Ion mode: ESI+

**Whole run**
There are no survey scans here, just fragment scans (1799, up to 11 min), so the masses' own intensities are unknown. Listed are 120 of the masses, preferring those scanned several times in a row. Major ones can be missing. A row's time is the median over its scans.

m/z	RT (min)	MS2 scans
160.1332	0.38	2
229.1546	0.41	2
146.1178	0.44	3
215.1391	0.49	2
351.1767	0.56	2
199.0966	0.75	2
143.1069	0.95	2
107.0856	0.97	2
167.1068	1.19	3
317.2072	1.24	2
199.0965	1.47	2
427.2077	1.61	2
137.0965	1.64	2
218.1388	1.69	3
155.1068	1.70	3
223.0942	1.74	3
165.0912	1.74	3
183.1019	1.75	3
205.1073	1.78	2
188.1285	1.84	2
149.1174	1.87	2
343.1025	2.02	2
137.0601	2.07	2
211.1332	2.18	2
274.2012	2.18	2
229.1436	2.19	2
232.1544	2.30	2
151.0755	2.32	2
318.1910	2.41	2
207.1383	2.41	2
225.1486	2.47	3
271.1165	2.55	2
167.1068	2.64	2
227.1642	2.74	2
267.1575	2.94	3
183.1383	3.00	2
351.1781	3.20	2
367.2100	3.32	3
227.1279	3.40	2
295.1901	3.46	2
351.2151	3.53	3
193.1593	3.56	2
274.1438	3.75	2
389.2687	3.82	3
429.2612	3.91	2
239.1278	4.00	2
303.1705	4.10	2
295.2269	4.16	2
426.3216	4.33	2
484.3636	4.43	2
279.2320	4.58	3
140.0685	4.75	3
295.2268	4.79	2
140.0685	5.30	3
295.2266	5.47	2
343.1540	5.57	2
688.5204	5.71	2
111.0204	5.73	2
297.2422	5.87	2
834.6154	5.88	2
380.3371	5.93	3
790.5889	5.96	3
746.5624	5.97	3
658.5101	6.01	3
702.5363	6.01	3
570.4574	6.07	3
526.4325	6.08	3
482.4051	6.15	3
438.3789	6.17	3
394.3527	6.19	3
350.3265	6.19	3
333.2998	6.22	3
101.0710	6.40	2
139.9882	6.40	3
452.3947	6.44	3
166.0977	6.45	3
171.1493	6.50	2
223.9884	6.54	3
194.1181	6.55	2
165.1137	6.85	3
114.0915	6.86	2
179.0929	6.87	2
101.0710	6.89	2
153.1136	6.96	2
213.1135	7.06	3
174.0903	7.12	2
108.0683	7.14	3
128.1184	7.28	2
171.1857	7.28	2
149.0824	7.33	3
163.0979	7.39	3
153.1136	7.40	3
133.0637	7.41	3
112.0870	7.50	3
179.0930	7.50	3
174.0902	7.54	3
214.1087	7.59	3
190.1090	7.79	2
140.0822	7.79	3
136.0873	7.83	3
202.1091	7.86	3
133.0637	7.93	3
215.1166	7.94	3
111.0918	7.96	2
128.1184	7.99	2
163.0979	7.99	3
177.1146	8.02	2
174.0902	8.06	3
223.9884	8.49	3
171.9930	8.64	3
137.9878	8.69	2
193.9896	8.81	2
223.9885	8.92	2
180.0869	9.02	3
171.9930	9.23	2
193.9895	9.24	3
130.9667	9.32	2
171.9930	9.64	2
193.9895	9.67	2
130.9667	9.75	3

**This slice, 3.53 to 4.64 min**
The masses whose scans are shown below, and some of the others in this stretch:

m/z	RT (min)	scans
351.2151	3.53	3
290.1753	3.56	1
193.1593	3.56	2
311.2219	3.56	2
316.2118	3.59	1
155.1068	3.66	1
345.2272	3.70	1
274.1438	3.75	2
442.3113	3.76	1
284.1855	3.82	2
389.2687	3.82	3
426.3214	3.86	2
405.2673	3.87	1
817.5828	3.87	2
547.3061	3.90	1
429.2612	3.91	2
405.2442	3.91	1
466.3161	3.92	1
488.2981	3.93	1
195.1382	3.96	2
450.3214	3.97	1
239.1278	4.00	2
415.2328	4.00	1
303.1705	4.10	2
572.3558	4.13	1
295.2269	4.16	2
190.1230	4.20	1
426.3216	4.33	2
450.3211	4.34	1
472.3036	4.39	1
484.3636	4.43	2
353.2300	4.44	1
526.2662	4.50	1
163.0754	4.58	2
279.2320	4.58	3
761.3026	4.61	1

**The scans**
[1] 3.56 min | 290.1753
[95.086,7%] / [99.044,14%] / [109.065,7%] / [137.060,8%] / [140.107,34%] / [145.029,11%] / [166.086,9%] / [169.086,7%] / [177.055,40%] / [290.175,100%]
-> Tentative composition C17H24NO3+. Estimated probability 0.80.
Peak assignments:
- 95.086 C7H11+ (loss of C10H13NO3)
- 99.044 C5H7O2+ (loss of C12H17NO)
- 109.065 C7H9O+ (loss of C10H15NO2)
- 137.060 C8H9O2+ (loss of C9H15NO)
- 140.107 C8H14NO+ (loss of C9H10O2)
- 145.029 C9H5O2+ (loss of C8H19NO)
- 166.086 C9H12NO2+ (loss of C8H12O)
- 169.086 C9H13O3+ (loss of C8H11N)
- 177.055 C10H9O3+ (loss of C7H15N)
- 290.175 C17H24NO3+ (precursor)

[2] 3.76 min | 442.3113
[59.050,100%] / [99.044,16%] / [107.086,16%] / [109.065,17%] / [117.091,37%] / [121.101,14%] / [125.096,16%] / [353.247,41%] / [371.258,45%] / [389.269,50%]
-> Low-mass fragments fit 125.096 C8H13O+, 121.101 C9H13+, 117.091 C6H13O2+, 109.065 C7H9O+, 107.086 C8H11+, 99.044 C5H7O2+, 59.050 C3H7O+. Formula: undetermined. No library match.

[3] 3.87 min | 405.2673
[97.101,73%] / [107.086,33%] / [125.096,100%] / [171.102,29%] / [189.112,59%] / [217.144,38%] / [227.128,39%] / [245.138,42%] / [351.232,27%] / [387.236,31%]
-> Low-mass fragments fit 171.102 C9H15O3+, 125.096 C8H13O+, 107.086 C8H11+, 97.101 C7H13+. Formula candidates: C21H41O5S+, score 0.36. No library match.

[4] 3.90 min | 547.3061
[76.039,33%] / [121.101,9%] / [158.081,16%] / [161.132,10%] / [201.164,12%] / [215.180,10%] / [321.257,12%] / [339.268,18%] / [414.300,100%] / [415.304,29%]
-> Tentative composition C26H47N2O8S+.

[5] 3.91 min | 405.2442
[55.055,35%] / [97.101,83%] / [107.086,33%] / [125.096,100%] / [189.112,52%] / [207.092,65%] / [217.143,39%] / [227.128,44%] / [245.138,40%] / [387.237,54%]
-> Low-mass fragments fit 125.096 C8H13O+, 107.086 C8H11+, 97.101 C7H13+, 55.055 C4H7+. Formula: undetermined. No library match.

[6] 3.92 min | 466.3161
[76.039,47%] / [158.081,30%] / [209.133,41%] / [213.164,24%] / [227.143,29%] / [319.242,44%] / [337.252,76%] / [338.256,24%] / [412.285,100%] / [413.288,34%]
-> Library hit: glycocholic acid; C26H43NO6; [M+H]+; CC(CCC(O)=NCC(=O)O)C1CCC2C3C(O)CC4CC(O)CCC4(C)C3CC(O)C12C.
Peak assignments:
- 76.039 C2H6NO2+
- 158.081 C7H12NO3+ (piece *C(C)CCC(O)=NCC(=O)O)
- 209.133 C16H17+
- 213.164 C16H21+
- 227.143 C16H19O+
- 319.242 C24H31+
- 337.252 C24H33O+
- 412.285 C26H38NO3+ (loss of 3 H2O)

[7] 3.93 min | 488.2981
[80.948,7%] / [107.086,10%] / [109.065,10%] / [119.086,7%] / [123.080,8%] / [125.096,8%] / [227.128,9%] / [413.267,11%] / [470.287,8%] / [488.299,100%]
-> Elutes with scan 6, and together they fit one molecule, C26H43NO6, as [M+H]+ there and [M+Na]+ here. The ion is then C26H43NNaO6+.
Peak assignments:
- 107.086 C8H11+
- 109.065 C7H9O+
- 119.086 C9H11+
- 123.080 C8H11O+
- 125.096 C8H13O+
- 227.128 C12H19O4+
- 413.267 C24H38NaO4+ (loss of C2H5NO2)
- 488.299 C26H43NNaO6+ (precursor)

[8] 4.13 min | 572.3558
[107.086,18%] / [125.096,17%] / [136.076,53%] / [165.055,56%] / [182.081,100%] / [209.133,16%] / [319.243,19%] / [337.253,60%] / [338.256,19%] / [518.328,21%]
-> Low-mass fragments fit 136.076 C8H10NO+, 125.096 C8H13O+, 107.086 C8H11+. Commonly read as 136.076 (tyrosine immonium), though other structures fit. Formula: undetermined. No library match.

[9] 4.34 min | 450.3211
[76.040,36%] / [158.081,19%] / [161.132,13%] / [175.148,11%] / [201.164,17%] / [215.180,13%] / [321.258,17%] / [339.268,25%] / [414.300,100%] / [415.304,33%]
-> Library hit: Glycoursodeoxycholic acid; C26H43NO5; [M+H]+; CC(CCC(=O)NCC(=O)O)C1CCC2C3C(O)CC4CC(O)CCC4(C)C3CCC12C. The isomer glycodeoxycholic acid (CC(CCC(=O)NCC(=O)O)C1CCC2C3CCC4CC(O)CCC4(C)C3CC(O)C12C) fits about as well.
Peak assignments:
- 76.040 C2H6NO2+
- 158.081 C7H12NO3+
- 161.132 C12H17+
- 175.148 C13H19+
- 201.164 C15H21+
- 215.180 C16H23+
- 321.258 C24H33+
- 339.268 C24H35O+
- 414.300 C26H40NO3+ (loss of 2 H2O)

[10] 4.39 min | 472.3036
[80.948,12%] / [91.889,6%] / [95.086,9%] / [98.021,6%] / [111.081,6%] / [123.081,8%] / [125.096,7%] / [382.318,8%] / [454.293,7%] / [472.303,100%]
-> Comes out with scan 9, and the two masses fit one molecule, C26H43NO5, as [M+H]+ there and [M+Na]+ here. That would make the ion C26H43NNaO5+.
Peak assignments:
- 95.086 C7H11+
- 98.021 C2H5NNaO2+
- 111.081 C7H11O+
- 123.081 C8H11O+
- 125.096 C8H13O+
- 454.293 C26H41NNaO4+ (loss of H2O)
- 472.303 C26H43NNaO5+ (precursor)

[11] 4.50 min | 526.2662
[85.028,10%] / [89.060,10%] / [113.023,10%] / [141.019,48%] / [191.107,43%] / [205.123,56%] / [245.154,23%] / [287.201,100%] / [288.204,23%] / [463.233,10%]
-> Ion C26H40NO10+, likely [M+NH4]+ of C26H36O10; structure open. Estimated probability 0.84.
Peak assignments:
- 85.028 C4H5O2+
- 89.060 C4H9O2+
- 113.023 C5H5O3+
- 141.019 C6H5O4+
- 191.107 C12H15O2+
- 205.123 C13H17O2+
- 245.154 C16H21O2+
- 287.201 C19H27O2+
- 463.233 C25H35O8+ (loss of CH5NO2)

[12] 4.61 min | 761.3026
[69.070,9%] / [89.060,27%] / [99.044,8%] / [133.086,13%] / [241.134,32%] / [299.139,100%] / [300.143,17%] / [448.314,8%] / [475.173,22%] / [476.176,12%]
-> Ion C39H45N4O12+, likely [M+H]+ of C39H44N4O12; structure open. Estimated probability 0.87. Class: Tetrapyrroles and derivatives.
Chance of each structure for C39H44N4O12 [M+H]+:
- Bilirubin glucuronide, C=CC1=C(C)C(=Cc2[nH]c(Cc3[nH]c(C=C4NC(=O)C(C)=C4C=C)c(C)c3CCC(=O)O)c(CCC(=O)OC3OC(C(=O)O)C(O)C(O)C3O)c2C)NC1=O (0.25)
- mono(glucosyluronic acid)bilirubin, C=CC1=C(C)C(=Cc2[nH]c(Cc3[nH]c(C=C4NC(=O)C(C)=C4C=C)c(C)c3CCC(=O)OC3OC(C(=O)O)C(O)C(O)C3O)c(CCC(=O)O)c2C)NC1=O (0.21)
- C=CC1=C(C)C(=Cc2[nH]c(Cc3[nH]c(C=C4NC(=O)C(C)=C4C=C)c(C)c3CCC(=O)O)c(CCC(=O)OC3C(O)OC(C(=O)O)C(O)C3O)c2C)NC1=O (0.06)
- none of these (0.48)
Peak assignments:
- 69.070 C5H9+
- 89.060 C4H9O2+
- 99.044 C5H7O2+
- 133.086 C6H13O3+
- 241.134 C15H17N2O+
- 299.139 C17H19N2O3+
- 475.173 C23H27N2O9+
- 476.176 C20H30NO12+

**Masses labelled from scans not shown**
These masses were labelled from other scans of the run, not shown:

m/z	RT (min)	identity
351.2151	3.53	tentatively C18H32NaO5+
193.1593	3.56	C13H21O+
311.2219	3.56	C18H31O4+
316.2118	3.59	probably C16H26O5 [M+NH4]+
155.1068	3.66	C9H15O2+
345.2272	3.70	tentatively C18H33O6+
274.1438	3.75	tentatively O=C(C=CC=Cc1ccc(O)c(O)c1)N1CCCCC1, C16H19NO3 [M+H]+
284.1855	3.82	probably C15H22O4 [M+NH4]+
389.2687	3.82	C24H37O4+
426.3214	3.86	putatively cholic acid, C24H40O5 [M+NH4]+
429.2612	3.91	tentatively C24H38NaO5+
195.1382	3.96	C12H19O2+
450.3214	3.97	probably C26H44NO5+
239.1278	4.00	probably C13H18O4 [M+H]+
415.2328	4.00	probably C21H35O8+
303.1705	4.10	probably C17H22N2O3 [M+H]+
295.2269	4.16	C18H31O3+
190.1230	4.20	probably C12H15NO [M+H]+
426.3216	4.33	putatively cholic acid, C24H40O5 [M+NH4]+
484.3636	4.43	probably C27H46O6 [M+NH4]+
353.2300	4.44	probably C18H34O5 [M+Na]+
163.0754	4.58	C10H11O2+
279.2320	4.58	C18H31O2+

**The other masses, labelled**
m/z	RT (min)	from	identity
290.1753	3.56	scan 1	tentatively C17H24NO3+
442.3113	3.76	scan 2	unlabelled
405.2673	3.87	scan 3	unlabelled
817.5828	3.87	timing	probably [2M+H]+ of the molecule that gives 426.3214 (putatively cholic acid)
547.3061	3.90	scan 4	tentatively C26H47N2O8S+
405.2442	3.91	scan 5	unlabelled
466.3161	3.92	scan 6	putatively glycocholic acid, C26H43NO6 [M+H]+
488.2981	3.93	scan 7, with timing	probably [M+Na]+ of the molecule that gives 466.3161 (putatively glycocholic acid)
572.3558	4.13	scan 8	unlabelled
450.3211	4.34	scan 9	putatively Glycoursodeoxycholic acid or an isomer, C26H43NO5 [M+H]+
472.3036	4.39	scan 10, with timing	probably [M+Na]+ of the molecule that gives 450.3211 (putatively Glycoursodeoxycholic acid or an isomer)
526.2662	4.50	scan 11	probably C26H36O10 [M+NH4]+
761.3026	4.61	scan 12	probably C39H44N4O12 [M+H]+

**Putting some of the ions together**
- At 3.86 min, 2 masses probably come from one molecule, putatively cholic acid (C24H40O5): 426.3214 [M+NH4]+ and 817.5828 [2M+H]+.
- At 3.92 min, 2 masses probably come from one molecule, putatively glycocholic acid (C26H43NO6): 466.3161 [M+H]+ and 488.2981 [M+Na]+.
- At 4.34 min, 2 masses probably come from one molecule, putatively Glycoursodeoxycholic acid or an isomer (C26H43NO5): 450.3211 [M+H]+ and 472.3036 [M+Na]+.